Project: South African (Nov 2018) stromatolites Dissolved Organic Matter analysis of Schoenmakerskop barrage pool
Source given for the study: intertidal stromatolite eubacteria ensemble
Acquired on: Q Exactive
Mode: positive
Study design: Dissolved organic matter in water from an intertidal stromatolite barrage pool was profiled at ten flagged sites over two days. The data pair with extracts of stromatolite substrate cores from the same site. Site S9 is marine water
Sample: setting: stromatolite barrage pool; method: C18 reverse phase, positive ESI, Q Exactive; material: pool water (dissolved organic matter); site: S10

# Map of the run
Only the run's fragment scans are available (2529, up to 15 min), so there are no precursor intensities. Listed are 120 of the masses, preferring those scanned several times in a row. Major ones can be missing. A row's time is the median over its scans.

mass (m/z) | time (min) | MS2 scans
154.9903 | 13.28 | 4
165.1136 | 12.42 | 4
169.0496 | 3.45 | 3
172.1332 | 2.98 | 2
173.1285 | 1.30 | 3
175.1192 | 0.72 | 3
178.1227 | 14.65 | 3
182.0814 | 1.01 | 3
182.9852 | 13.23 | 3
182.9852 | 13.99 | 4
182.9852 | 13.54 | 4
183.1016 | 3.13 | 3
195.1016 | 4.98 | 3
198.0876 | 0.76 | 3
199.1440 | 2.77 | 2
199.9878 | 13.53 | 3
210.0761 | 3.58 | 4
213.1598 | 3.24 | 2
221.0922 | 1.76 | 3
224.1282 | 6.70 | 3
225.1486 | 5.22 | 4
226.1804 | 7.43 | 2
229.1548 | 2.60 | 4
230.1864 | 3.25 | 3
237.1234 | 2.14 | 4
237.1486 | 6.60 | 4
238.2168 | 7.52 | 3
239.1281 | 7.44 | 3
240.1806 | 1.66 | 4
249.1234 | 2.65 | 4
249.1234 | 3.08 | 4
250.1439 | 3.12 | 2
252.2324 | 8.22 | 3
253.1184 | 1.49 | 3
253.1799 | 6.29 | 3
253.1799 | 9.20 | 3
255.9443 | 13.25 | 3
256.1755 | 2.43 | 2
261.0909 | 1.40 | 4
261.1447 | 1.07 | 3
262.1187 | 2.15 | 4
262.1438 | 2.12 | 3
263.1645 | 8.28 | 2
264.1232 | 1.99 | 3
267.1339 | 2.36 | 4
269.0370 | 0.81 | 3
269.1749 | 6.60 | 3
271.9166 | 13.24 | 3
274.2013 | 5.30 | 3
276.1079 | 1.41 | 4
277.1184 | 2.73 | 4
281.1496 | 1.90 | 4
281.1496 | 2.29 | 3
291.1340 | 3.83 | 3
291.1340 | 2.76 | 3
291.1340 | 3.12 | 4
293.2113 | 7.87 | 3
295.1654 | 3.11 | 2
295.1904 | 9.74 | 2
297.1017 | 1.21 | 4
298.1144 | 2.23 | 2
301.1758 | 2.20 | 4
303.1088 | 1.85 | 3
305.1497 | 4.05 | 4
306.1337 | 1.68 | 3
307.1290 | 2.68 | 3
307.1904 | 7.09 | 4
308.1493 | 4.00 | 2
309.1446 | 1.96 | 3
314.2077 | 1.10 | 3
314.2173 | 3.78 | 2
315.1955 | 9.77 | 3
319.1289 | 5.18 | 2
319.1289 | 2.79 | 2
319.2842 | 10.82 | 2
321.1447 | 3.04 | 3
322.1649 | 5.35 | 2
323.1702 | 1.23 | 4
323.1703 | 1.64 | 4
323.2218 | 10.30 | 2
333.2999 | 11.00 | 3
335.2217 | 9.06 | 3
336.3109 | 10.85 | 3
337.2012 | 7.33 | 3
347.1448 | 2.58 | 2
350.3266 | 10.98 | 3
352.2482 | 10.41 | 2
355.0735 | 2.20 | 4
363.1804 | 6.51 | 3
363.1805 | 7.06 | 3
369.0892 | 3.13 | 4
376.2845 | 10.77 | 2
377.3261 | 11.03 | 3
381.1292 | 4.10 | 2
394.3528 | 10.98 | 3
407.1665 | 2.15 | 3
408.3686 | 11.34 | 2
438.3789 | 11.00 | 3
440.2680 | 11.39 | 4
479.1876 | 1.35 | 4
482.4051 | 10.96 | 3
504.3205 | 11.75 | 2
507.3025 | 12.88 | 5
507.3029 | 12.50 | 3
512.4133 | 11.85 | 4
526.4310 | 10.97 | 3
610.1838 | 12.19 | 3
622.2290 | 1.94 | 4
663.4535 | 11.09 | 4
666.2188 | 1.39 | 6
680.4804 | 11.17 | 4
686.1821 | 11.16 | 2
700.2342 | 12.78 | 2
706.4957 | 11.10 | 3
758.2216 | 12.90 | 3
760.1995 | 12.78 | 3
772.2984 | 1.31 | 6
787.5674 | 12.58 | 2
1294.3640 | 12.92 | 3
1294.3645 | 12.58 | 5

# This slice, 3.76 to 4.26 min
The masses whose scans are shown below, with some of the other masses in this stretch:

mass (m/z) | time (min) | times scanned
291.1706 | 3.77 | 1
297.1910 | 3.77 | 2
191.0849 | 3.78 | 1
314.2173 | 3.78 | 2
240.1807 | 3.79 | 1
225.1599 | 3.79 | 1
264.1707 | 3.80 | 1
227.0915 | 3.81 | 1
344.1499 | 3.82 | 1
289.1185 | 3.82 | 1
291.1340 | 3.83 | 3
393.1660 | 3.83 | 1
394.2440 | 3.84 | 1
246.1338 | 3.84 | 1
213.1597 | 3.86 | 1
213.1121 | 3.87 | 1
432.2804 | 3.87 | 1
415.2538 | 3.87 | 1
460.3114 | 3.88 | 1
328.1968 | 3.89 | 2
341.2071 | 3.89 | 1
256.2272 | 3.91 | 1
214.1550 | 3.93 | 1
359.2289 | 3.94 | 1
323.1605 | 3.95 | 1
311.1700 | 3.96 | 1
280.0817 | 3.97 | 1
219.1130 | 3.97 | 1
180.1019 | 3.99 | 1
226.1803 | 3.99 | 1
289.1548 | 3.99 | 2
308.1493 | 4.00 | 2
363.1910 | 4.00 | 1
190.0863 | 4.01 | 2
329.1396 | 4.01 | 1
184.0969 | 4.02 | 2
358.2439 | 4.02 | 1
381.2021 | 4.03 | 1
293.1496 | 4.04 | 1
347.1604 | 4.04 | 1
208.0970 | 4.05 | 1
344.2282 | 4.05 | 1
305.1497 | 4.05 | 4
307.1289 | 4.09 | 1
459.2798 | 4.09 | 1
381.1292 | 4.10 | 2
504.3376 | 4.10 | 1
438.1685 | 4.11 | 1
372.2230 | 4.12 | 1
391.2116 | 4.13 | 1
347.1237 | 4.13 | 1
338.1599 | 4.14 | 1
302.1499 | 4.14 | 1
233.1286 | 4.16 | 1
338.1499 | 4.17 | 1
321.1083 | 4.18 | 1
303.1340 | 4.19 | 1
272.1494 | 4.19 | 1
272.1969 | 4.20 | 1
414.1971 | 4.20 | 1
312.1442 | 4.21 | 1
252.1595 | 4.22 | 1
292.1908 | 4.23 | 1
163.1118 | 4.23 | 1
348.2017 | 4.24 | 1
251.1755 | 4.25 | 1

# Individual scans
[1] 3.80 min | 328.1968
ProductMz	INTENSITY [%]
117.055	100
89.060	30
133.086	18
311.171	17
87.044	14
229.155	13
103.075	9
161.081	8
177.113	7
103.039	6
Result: Tentatively COC(=O)COCCOCCOCCOCCOCCO or a related isomer (C13H26O8, [M+NH4]+). Confidence 0.52.
Structure candidates for C13H26O8 [M+NH4]+, most likely first: COC(=O)COCCOCCOCCOCCOCCO: 24% | none of these: 76%
Annotated peaks: 87.044 = C4H7O2+ | 89.060 = C4H9O2+ | 103.039 = C4H7O3+ | 103.075 = C5H11O2+ | 117.055 = C5H9O3+ | 133.086 = C6H13O3+ | 161.081 = C7H13O4+ | 177.113 = C8H17O4+ | 311.171 = C13H27O8+ loss of NH3

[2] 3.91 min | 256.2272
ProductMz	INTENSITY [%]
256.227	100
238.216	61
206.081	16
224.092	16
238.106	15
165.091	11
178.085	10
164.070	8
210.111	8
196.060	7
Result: Ion formula C15H30NO2+; adduct and structure open.

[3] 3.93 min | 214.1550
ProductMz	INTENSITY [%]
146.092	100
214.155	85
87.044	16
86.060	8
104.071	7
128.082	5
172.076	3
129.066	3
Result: Ion C10H20N3O2+, likely [M+H]+ of C10H19N3O2; structure open. Confidence 0.99.
Structure candidates for C10H19N3O2 [M+H]+, most likely first: CC(C)=CCNC(N)=NCCCC(=O)O: 21% | N-(3-carboxypropyl)-N-(3-methyl-2-butenyl) guanidine, CC(C)=CCN(CCCC(=O)O)C(=N)N: 10% | CC(C)=CCOC(=O)CCCN=C(N)N (in silico): 6% | none of these: 63%
Annotated peaks: 86.060 = C4H8NO+ | 87.044 = C4H7O2+ | 104.071 = C4H10NO2+ | 128.082 = C5H10N3O+ loss of C5H10O | 146.092 = C5H12N3O2+ loss of C5H8 | 214.155 = C10H20N3O2+ precursor

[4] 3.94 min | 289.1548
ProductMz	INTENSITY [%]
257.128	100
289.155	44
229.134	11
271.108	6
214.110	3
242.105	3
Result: Tentatively COC(=O)c1ccc(C)cc1C1=NC(C)(C(C)C)C(=O)N1 (C16H20N2O3, [M+H]+). Confidence 0.62.
Structure candidates for C16H20N2O3 [M+H]+, most likely first: COC(=O)c1ccc(C)cc1C1=NC(C)(C(C)C)C(=O)N1: 62% | Imazamethabenz methyl (meta), COC(=O)c1cc(C)ccc1C1=NC(C)(C(C)C)C(=O)N1: 16% | Rollipyrrole, C=CC1=C(C)C(=O)NC1(C=C1NC(=O)C(CC)=C1C)OC: 6% | CCC1=C(C)C(=O)NC1=Cc1[nH]c(C)c(C(=O)OC)c1C: 4% | none of these: 12%
Annotated peaks: 229.134 = C14H17N2O+ loss of C2H4O2 | 257.128 = C15H17N2O2+ loss of CH4O | 289.155 = C16H21N2O3+ precursor

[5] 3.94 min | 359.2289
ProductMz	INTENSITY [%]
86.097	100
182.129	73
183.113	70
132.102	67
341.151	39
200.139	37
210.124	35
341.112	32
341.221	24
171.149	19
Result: Tentative composition C16H31N4O5+. Confidence 0.84.
Structure candidates for C16H30N4O5 [M+H]+, most likely first: Ile-Asn-Ile, CCC(C)C(N)C(=O)NC(CC(N)=O)C(=O)NC(C(=O)O)C(C)CC: 14% | Leu-Asn-Ile, CCC(C)C(NC(=O)C(CC(N)=O)NC(=O)C(N)CC(C)C)C(=O)O: 11% | none of these: 75%
Annotated peaks: 86.097 = C5H12N+ | 132.102 = C6H14NO2+ | 171.149 = C9H19N2O+ | 182.129 = C9H16N3O+ | 183.113 = C9H15N2O2+ | 200.139 = C9H18N3O2+ | 210.124 = C10H16N3O2+

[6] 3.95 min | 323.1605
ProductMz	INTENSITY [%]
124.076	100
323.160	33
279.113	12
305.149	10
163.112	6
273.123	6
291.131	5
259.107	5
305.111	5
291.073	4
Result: Ion formula C16H23N2O5+; adduct and structure open. Confidence 0.97.
Annotated peaks: 124.076 = C7H10NO+ | 163.112 = C11H15O+ | 259.107 = C14H15N2O3+ | 273.123 = C15H17N2O3+ | 305.149 = C16H21N2O4+ loss of H2O | 323.160 = C16H23N2O5+ precursor

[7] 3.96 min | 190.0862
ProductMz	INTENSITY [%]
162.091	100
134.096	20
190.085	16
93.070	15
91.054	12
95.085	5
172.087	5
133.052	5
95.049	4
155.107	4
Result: Ion formula C11H12NO2+; adduct and structure open. Confidence 1.00.
Annotated peaks: 91.054 = C7H7+ loss of C4H5NO2 | 93.070 = C7H9+ loss of C4H3NO2 | 95.049 = C6H7O+ loss of C5H5NO | 134.096 = C9H12N+ loss of C2O2 | 162.091 = C10H12NO+ loss of CO | 190.085 = C11H12NO2+ precursor

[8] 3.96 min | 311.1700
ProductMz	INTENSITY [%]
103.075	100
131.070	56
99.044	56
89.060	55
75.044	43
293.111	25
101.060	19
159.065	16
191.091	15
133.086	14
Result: Appears at about the same time as scan 1, and together they fit one molecule, C13H26O8, as [M+NH4]+ there and [M+H]+ here. That would make the ion C13H27O8+.
Annotated peaks: 75.044 = C3H7O2+ | 89.060 = C4H9O2+ | 99.044 = C5H7O2+ | 101.060 = C5H9O2+ | 103.075 = C5H11O2+ | 131.070 = C6H11O3+ | 133.086 = C6H13O3+ | 159.065 = C7H11O4+ | 191.091 = C8H15O5+

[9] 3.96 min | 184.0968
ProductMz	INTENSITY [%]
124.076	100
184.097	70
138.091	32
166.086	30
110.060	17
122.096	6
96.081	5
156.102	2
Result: Ion C9H14NO3+, likely [M+H]+ of C9H13NO3; structure open. Confidence 0.92.
Structure candidates for C9H13NO3 [M+H]+, most likely first: CC1(C)OC(=O)C2C(=O)NCCC21: 7% | O=C(O)CC12CCCN1C(=O)CC2 (in silico): 4% | none of these: 89%
Annotated peaks: 96.081 = C6H10N+ loss of C3H4O3 | 110.060 = C6H8NO+ loss of C3H6O2 | 122.096 = C8H12N+ loss of CH2O3 | 124.076 = C7H10NO+ loss of C2H4O2 | 138.091 = C8H12NO+ loss of CH2O2 | 166.086 = C9H12NO2+ loss of H2O | 184.097 = C9H14NO3+ precursor

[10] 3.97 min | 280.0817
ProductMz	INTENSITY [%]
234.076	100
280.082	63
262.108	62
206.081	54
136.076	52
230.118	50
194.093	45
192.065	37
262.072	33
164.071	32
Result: Ion formula C13H14NO6+; adduct and structure open. Confidence 1.00.
Annotated peaks: 136.076 = C8H10NO+ | 164.071 = C9H10NO2+ | 192.065 = C10H10NO3+ loss of C3H4O3 | 194.093 = C11H14O3+• | 206.081 = C11H12NO3+ loss of C2H2O3 | 234.076 = C12H12NO4+ loss of CH2O2 | 280.082 = C13H14NO6+ precursor

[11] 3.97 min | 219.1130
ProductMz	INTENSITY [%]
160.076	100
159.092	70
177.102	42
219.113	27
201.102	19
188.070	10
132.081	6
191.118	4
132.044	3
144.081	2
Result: Ion C12H15N2O2+, likely [M+H]+ of C12H14N2O2; structure open. Confidence 1.00. Class: Indoles and derivatives.
Structure candidates for C12H14N2O2 [M+H]+, most likely first: N-Acetylserotonin, CC(=O)NCCc1c[nH]c2ccc(O)cc12: 11% | 3a-acetoxyl-1,2,3,3a,8,8a-hexahydropyrrolo-[2,3-b]indol, CC(=O)OC12CCNC1Nc1ccccc12: 3% | none of these: 86%
Annotated peaks: 132.081 = C9H10N+ loss of C3H5NO2 | 159.092 = C10H11N2+ loss of C2H4O2 | 160.076 = C10H10NO+ loss of C2H5NO | 177.102 = C10H13N2O+ loss of C2H2O | 188.070 = C11H10NO2+ loss of CH5N | 201.102 = C12H13N2O+ loss of H2O | 219.113 = C12H15N2O2+ precursor

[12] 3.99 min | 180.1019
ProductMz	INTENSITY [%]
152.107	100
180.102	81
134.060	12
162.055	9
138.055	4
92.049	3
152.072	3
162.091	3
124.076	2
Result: C10H13NO2, seen as [M+H]+; assigned to fusaric acid, CCCCc1ccc(C(=O)O)nc1. Confidence 0.95. Class: Pyridines and derivatives.
Structure candidates for C10H13NO2 [M+H]+, most likely first: fusaric acid, CCCCc1ccc(C(=O)O)nc1: 95% | none of these: 5%
Annotated peaks: 134.060 = C8H8NO+ loss of C2H6O | 138.055 = C7H8NO2+ loss of C3H6 | 152.107 = C9H14NO+ loss of CO | 180.102 = C10H14NO2+ precursor

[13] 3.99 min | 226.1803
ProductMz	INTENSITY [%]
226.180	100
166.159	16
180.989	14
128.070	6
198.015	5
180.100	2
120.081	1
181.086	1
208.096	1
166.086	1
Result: Tentative composition C13H24NO2+. A better scan would help confirm this. Confidence 0.83.
Annotated peaks: 120.081 = C8H10N+ | 128.070 = C6H10NO2+ loss of C7H14 | 166.159 = C11H20N+ loss of C2H4O2 | 226.180 = C13H24NO2+ precursor

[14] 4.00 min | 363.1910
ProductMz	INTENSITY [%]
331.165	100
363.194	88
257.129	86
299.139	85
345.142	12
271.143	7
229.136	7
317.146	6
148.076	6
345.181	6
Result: Losses from the precursor: CH4O to 331.165. Ranked ion formulas (unconfirmed): C19H27N2O5+ 0.71. If right, neutral C19H26N2O5, [M+H]+. Under C19H27N2O5+: fragment formulas: 345.181 C19H25N2O4+, 331.165 C18H23N2O4+, 299.139 C17H19N2O3+, 257.129 C15H17N2O2+, 148.076 C9H10NO+.

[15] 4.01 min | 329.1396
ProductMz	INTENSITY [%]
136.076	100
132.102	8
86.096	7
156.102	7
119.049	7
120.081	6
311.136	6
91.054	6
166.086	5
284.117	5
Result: Fragments with one fitting formula: 136.076 C8H10NO+, 132.102 C6H14NO2+, 120.081 C8H10N+, 91.054 C7H7+, 86.096 C5H12N+. Commonly read as 136.076 (tyrosine immonium), though other structures fit.

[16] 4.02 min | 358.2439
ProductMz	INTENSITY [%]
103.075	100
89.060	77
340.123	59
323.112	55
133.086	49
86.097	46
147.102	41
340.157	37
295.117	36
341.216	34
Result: Ion formula C15H36NO8+; adduct and structure open. Confidence 0.96.
Annotated peaks: 89.060 = C4H9O2+ | 103.075 = C5H11O2+ | 133.086 = C6H13O3+ | 147.102 = C7H15O3+ | 341.216 = C15H33O8+ loss of NH3

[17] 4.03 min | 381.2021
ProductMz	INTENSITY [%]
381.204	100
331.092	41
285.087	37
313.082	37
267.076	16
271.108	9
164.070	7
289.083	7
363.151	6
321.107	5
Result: Not annotated.

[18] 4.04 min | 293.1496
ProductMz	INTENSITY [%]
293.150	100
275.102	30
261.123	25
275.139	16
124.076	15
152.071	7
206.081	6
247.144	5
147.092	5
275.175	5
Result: Tentative composition C15H21N2O4+. Confidence 0.58.
Annotated peaks: 124.076 = C7H10NO+ | 147.092 = C9H11N2+ | 152.071 = C8H10NO2+ | 206.081 = C11H12NO3+ loss of C4H9NO | 247.144 = C14H19N2O2+ loss of CH2O2 | 261.123 = C14H17N2O3+ loss of CH4O | 275.139 = C15H19N2O3+ loss of H2O | 293.150 = C15H21N2O4+ precursor

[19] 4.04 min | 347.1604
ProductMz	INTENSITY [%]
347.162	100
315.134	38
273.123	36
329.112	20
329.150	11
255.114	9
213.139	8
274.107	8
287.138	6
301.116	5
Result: Ion C18H23N2O5+, likely [M+H]+ of C18H22N2O5; structure open. Confidence 0.78.
Annotated peaks: 213.139 = C14H17N2+ | 273.123 = C15H17N2O3+ loss of C3H6O2 | 274.107 = C15H16NO4+ loss of C3H7NO | 287.138 = C16H19N2O3+ loss of C2H4O2 | 315.134 = C17H19N2O4+ loss of CH4O | 329.150 = C18H21N2O4+ loss of H2O | 347.162 = C18H23N2O5+ precursor

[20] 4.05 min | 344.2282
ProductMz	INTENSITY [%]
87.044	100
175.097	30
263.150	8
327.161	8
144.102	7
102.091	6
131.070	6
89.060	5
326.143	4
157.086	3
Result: Tentatively heptaethylene glycol, OCCOCCOCCOCCOCCOCCOCCO (C14H30O8, [M+NH4]+). Confidence 0.66.
Structure candidates for C14H30O8 [M+NH4]+, most likely first: heptaethylene glycol, OCCOCCOCCOCCOCCOCCOCCO: 66% | none of these: 34%
Annotated peaks: 87.044 = C4H7O2+ | 89.060 = C4H9O2+ | 131.070 = C6H11O3+ | 175.097 = C8H15O4+ | 263.150 = C12H23O6+

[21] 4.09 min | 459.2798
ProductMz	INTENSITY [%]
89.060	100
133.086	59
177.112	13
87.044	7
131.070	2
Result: Ion formula C20H43O11+; adduct and structure open. Confidence 0.99. Class: Organooxygen compounds.
Annotated peaks: 87.044 = C4H7O2+ | 89.060 = C4H9O2+ | 133.086 = C6H13O3+ | 177.112 = C8H17O4+

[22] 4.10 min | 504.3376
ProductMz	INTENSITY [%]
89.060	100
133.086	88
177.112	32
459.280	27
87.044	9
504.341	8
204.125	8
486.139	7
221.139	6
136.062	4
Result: Ion C22H50NO11+, likely [M+NH4]+ of C22H46O11; structure open. Confidence 0.91. Class: Organooxygen compounds.
Structure candidates for C22H46O11 [M+NH4]+, most likely first: CCOCCOCCOCCOCCOCCOCCOCCOCCOCCOCCO: 57% | OCCOCCOCCOCCOCCCCOCCOCCOCCOCCOCCO: 3% | none of these: 40%
Annotated peaks: 87.044 = C4H7O2+ | 89.060 = C4H9O2+ | 133.086 = C6H13O3+ | 177.112 = C8H17O4+ | 221.139 = C10H21O5+ | 459.280 = C20H43O11+ loss of C2H7N | 504.341 = C22H50NO11+ precursor

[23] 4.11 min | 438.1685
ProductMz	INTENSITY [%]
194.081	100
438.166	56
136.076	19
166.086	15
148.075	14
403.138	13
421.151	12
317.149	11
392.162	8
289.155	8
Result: Fragments with one fitting formula: 166.086 C9H12NO2+, 136.076 C8H10NO+. Commonly read as 136.076 (tyrosine immonium), though other structures fit.

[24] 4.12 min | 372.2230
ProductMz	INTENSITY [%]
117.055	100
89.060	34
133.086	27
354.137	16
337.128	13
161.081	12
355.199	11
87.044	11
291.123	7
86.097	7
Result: Tentatively COC(=O)COCCOCCOCCOCCOCCOCCO (C15H30O9, [M+NH4]+). Confidence 0.70. Class: Carboxylic acids and derivatives.
Structure candidates for C15H30O9 [M+NH4]+, most likely first: COC(=O)COCCOCCOCCOCCOCCOCCO: 70% | O=C(O)CCOCCOCCOCCOCCOCCOCCO: 5% | none of these: 25%
Annotated peaks: 87.044 = C4H7O2+ | 89.060 = C4H9O2+ | 117.055 = C5H9O3+ | 133.086 = C6H13O3+ | 161.081 = C7H13O4+

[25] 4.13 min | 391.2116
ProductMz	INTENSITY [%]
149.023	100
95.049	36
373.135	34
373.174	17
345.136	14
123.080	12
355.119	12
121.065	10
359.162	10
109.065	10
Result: Ion C22H31O6+, likely [M+H]+ of C22H30O6; structure open. Confidence 0.76.
Annotated peaks: 95.049 = C6H7O+ | 109.065 = C7H9O+ | 121.065 = C8H9O+ | 123.080 = C8H11O+ | 149.023 = C8H5O3+

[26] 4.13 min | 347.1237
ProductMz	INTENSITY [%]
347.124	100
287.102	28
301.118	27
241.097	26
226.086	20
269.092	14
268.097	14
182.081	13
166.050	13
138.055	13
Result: Ion C17H19N2O6+, likely [M+H]+ of C17H18N2O6; structure open. Confidence 0.81.
Annotated peaks: 138.055 = C7H8NO2+ | 166.050 = C8H8NO3+ | 182.081 = C9H12NO3+ | 226.086 = C14H12NO2+ | 241.097 = C14H13N2O2+ | 268.097 = C16H14NO3+ loss of CH5NO3 | 269.092 = C15H13N2O3+ loss of C2H6O3 | 287.102 = C15H15N2O4+ loss of C2H4O2 | 301.118 = C16H17N2O4+ loss of CH2O2 | 347.124 = C17H19N2O6+ precursor

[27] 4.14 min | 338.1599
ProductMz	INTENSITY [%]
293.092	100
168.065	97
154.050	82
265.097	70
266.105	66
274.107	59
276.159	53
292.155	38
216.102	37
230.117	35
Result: Losses from the precursor: CH2O2 to 292.155. Fragments with one fitting formula: 168.065 C8H10NO3+, 154.050 C7H8NO3+.

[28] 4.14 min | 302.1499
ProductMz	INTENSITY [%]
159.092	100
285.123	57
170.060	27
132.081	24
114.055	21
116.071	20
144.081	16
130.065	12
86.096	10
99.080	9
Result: C16H19N3O3, [M+H]+: trp-pro or an isomer (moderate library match). NC(Cc1c[nH]c2ccccc12)C(=O)N1CCCC1C(=O)O. Class: Carboxylic acids and derivatives.
Annotated peaks: 132.081 = C9H10N+ | 144.081 = C10H10N+ | 159.092 = C10H11N2+ | 170.060 = C11H8NO+ | 285.123 = C16H17N2O3+ loss of NH3

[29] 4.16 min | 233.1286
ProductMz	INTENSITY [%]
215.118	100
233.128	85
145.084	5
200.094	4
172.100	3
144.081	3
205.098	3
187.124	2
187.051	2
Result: Ion C13H17N2O2+, likely [M+H]+ of C13H16N2O2; structure open. Confidence 0.77.
Annotated peaks: 215.118 = C13H15N2O+ loss of H2O | 233.128 = C13H17N2O2+ precursor

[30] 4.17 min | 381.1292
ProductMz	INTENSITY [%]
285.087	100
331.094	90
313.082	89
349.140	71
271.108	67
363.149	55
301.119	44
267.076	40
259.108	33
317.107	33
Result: Ion C17H21N2O8+, likely [M+H]+ of C17H20N2O8; structure open. A better scan would help confirm this. Confidence 0.82.
Annotated peaks: 259.108 = C14H15N2O3+ | 267.076 = C15H11N2O3+ | 271.108 = C15H15N2O3+ | 285.087 = C15H13N2O4+ | 301.119 = C16H17N2O4+ loss of CH4O4 | 313.082 = C16H13N2O5+

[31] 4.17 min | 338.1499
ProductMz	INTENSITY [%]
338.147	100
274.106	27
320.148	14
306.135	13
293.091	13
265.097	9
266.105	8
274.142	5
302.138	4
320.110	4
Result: Losses from the precursor: C2H7N to 293.091.

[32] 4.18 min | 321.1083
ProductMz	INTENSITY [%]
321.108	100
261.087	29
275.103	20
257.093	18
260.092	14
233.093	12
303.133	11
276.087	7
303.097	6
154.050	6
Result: Ion formula C15H17N2O6+; adduct and structure open. Confidence 0.98.
Annotated peaks: 154.050 = C7H8NO3+ | 233.093 = C12H13N2O3+ loss of C3H4O3 | 257.093 = C14H13N2O3+ loss of CH2O2 + H2O | 260.092 = C14H14NO4+ loss of CH3NO2 | 261.087 = C13H13N2O4+ loss of C2H4O2 | 275.103 = C14H15N2O4+ loss of CH2O2 | 276.087 = C14H14NO5+ loss of CH3NO | 303.097 = C15H15N2O5+ loss of H2O | 321.108 = C15H17N2O6+ precursor

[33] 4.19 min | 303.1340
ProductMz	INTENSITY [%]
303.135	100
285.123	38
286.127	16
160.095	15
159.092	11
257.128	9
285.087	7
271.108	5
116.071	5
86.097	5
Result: Ion C16H19N2O4+, likely [M+H]+ of C16H18N2O4; structure open. Confidence 0.78.
Annotated peaks: 86.097 = C5H12N+ | 116.071 = C5H10NO2+ | 159.092 = C10H11N2+ | 257.128 = C15H17N2O2+ loss of CH2O2 | 271.108 = C15H15N2O3+ loss of CH4O | 285.123 = C16H17N2O3+ loss of H2O | 303.135 = C16H19N2O4+ precursor

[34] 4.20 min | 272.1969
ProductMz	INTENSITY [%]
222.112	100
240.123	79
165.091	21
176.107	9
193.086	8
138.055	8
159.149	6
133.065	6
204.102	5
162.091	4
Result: Tentative composition C13H26N3O3+. A better scan would help confirm this. Some main peaks are unassigned, so the spectrum may be mixed.

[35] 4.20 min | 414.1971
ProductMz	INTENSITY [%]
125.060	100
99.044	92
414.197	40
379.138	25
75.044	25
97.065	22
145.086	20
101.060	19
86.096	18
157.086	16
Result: Ion C16H32NO11+, likely [M+NH4]+ of C16H28O11; structure open. Confidence 0.78.
Annotated peaks: 75.044 = C3H7O2+ | 97.065 = C6H9O+ | 99.044 = C5H7O2+ | 101.060 = C5H9O2+ | 125.060 = C7H9O2+ | 145.086 = C7H13O3+ | 157.086 = C8H13O3+ | 414.197 = C16H32NO11+ precursor

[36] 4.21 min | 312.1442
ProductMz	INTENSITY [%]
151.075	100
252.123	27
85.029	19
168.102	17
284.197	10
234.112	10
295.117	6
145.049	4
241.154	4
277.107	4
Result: Ion C15H22NO6+, likely [M+H]+ of C15H21NO6; structure open. Confidence 0.77. Class: Phenols.
Annotated peaks: 85.029 = C4H5O2+ | 145.049 = C6H9O4+ | 151.075 = C9H11O2+ | 168.102 = C9H14NO2+ | 234.112 = C13H16NO3+ loss of C2H6O3 | 252.123 = C13H18NO4+ loss of C2H4O2 | 295.117 = C15H19O6+ loss of NH3

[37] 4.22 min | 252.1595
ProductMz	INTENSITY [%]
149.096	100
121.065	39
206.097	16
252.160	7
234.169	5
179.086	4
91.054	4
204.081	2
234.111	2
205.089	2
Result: Ion formula C14H22NO3+; adduct and structure open. Confidence 1.00.
Annotated peaks: 121.065 = C8H9O+ | 149.096 = C10H13O+ | 252.160 = C14H22NO3+ precursor

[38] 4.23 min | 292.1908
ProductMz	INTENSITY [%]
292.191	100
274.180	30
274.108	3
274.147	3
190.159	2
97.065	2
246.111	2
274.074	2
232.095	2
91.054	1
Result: Ion C17H26NO3+, likely [M+H]+ of C17H25NO3; structure open. Confidence 0.82.
Annotated peaks: 91.054 = C7H7+ | 97.065 = C6H9O+ | 190.159 = C13H20N+ | 274.180 = C17H24NO2+ loss of H2O | 292.191 = C17H26NO3+ precursor

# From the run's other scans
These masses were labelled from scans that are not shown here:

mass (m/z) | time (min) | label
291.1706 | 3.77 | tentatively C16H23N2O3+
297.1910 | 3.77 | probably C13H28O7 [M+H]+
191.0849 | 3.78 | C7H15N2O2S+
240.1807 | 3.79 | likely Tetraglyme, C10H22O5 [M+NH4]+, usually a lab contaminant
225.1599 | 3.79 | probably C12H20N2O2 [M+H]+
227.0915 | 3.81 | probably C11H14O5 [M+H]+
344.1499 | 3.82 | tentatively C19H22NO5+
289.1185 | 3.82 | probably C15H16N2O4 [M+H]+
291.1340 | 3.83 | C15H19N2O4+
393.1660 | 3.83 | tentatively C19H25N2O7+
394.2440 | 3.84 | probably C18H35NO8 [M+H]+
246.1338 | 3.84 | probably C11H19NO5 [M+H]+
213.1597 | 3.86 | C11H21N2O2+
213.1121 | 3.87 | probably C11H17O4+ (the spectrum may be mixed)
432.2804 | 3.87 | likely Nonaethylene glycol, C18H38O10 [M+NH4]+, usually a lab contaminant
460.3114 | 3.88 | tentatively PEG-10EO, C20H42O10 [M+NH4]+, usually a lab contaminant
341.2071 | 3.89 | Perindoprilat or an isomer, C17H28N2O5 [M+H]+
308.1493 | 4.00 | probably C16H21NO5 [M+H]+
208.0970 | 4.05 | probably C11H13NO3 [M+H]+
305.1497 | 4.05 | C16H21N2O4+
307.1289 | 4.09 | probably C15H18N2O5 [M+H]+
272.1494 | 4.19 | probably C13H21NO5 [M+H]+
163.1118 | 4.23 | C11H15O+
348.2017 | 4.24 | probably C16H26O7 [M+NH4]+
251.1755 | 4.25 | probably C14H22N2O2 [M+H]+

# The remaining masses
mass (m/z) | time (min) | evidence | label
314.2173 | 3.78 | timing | probably [M+NH4]+ of the molecule that gives 297.1910 (C13H28O7)
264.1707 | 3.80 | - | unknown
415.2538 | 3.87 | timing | probably [M+H]+ of the molecule that gives 432.2804 (likely Nonaethylene glycol), usually a lab contaminant
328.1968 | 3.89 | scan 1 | tentatively COC(=O)COCCOCCOCCOCCOCCO or an isomer, C13H26O8 [M+NH4]+, usually a lab contaminant
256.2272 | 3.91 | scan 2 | probably C15H30NO2+
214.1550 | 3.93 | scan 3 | probably C10H19N3O2 [M+H]+
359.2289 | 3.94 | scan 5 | tentatively C16H31N4O5+
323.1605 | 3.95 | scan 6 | C16H23N2O5+
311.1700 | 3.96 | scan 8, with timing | probably [M+H]+ of the molecule that gives 328.1968 (tentatively COC(=O)COCCOCCOCCOCCOCCO or an isomer), usually a lab contaminant
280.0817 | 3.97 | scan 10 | C13H14NO6+
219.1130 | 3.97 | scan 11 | probably C12H14N2O2 [M+H]+
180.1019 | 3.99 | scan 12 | fusaric acid, C10H13NO2 [M+H]+
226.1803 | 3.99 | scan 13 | tentatively C13H24NO2+
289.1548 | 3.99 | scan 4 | tentatively COC(=O)c1ccc(C)cc1C1=NC(C)(C(C)C)C(=O)N1, C16H20N2O3 [M+H]+
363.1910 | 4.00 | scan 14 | unknown
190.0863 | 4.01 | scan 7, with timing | probably [M+H-H2O]+ of the molecule that gives 208.0970 (C11H13NO3)
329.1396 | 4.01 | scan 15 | unknown
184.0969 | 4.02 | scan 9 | probably C9H13NO3 [M+H]+
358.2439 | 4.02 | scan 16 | C15H36NO8+
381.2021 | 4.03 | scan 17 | unknown
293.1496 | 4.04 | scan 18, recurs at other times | tentatively C15H21N2O4+ (perhaps background, or a peak's tail)
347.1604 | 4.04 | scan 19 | probably C18H22N2O5 [M+H]+
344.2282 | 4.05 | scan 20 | tentatively heptaethylene glycol, C14H30O8 [M+NH4]+, usually a lab contaminant
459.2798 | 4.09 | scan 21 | C20H43O11+, in a PEG-type series, so probably a contaminant
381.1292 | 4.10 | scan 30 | probably C17H20N2O8 [M+H]+
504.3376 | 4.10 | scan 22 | probably C22H46O11 [M+NH4]+, in a PEG-type series, so probably a contaminant
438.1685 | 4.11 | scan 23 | unknown
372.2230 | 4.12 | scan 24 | tentatively COC(=O)COCCOCCOCCOCCOCCOCCO, C15H30O9 [M+NH4]+, usually a lab contaminant
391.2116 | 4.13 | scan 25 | probably C22H30O6 [M+H]+
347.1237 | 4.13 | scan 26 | probably C17H18N2O6 [M+H]+
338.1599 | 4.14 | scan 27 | unknown
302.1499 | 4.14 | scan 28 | tentatively trp-pro or an isomer, C16H19N3O3 [M+H]+
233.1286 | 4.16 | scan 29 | probably C13H16N2O2 [M+H]+
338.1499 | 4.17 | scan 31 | unknown
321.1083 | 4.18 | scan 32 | C15H17N2O6+
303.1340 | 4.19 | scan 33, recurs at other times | probably C16H18N2O4 [M+H]+ (perhaps background, or a peak's tail)
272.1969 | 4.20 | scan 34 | tentatively C13H26N3O3+ (the spectrum may be mixed)
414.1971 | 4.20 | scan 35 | probably C16H28O11 [M+NH4]+
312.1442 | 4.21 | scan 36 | probably C15H21NO6 [M+H]+
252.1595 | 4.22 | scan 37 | C14H22NO3+
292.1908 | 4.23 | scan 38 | probably C17H25NO3 [M+H]+

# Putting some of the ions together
- At 3.77 min, 2 masses probably come from one molecule, C13H28O7: 297.1910 [M+H]+ and 314.2173 [M+NH4]+.
- At 3.87 min, 2 masses probably come from one molecule, likely Nonaethylene glycol (C18H38O10), usually a lab contaminant: 432.2804 [M+NH4]+ and 415.2538 [M+H]+.
- At 3.89 min, 2 masses probably come from one molecule, tentatively COC(=O)COCCOCCOCCOCCOCCO or an isomer (C13H26O8), usually a lab contaminant: 328.1968 [M+NH4]+ and 311.1700 [M+H]+.
- At 4.05 min, 2 masses probably come from one molecule, C11H13NO3: 208.0970 [M+H]+ and 190.0863 [M+H-H2O]+.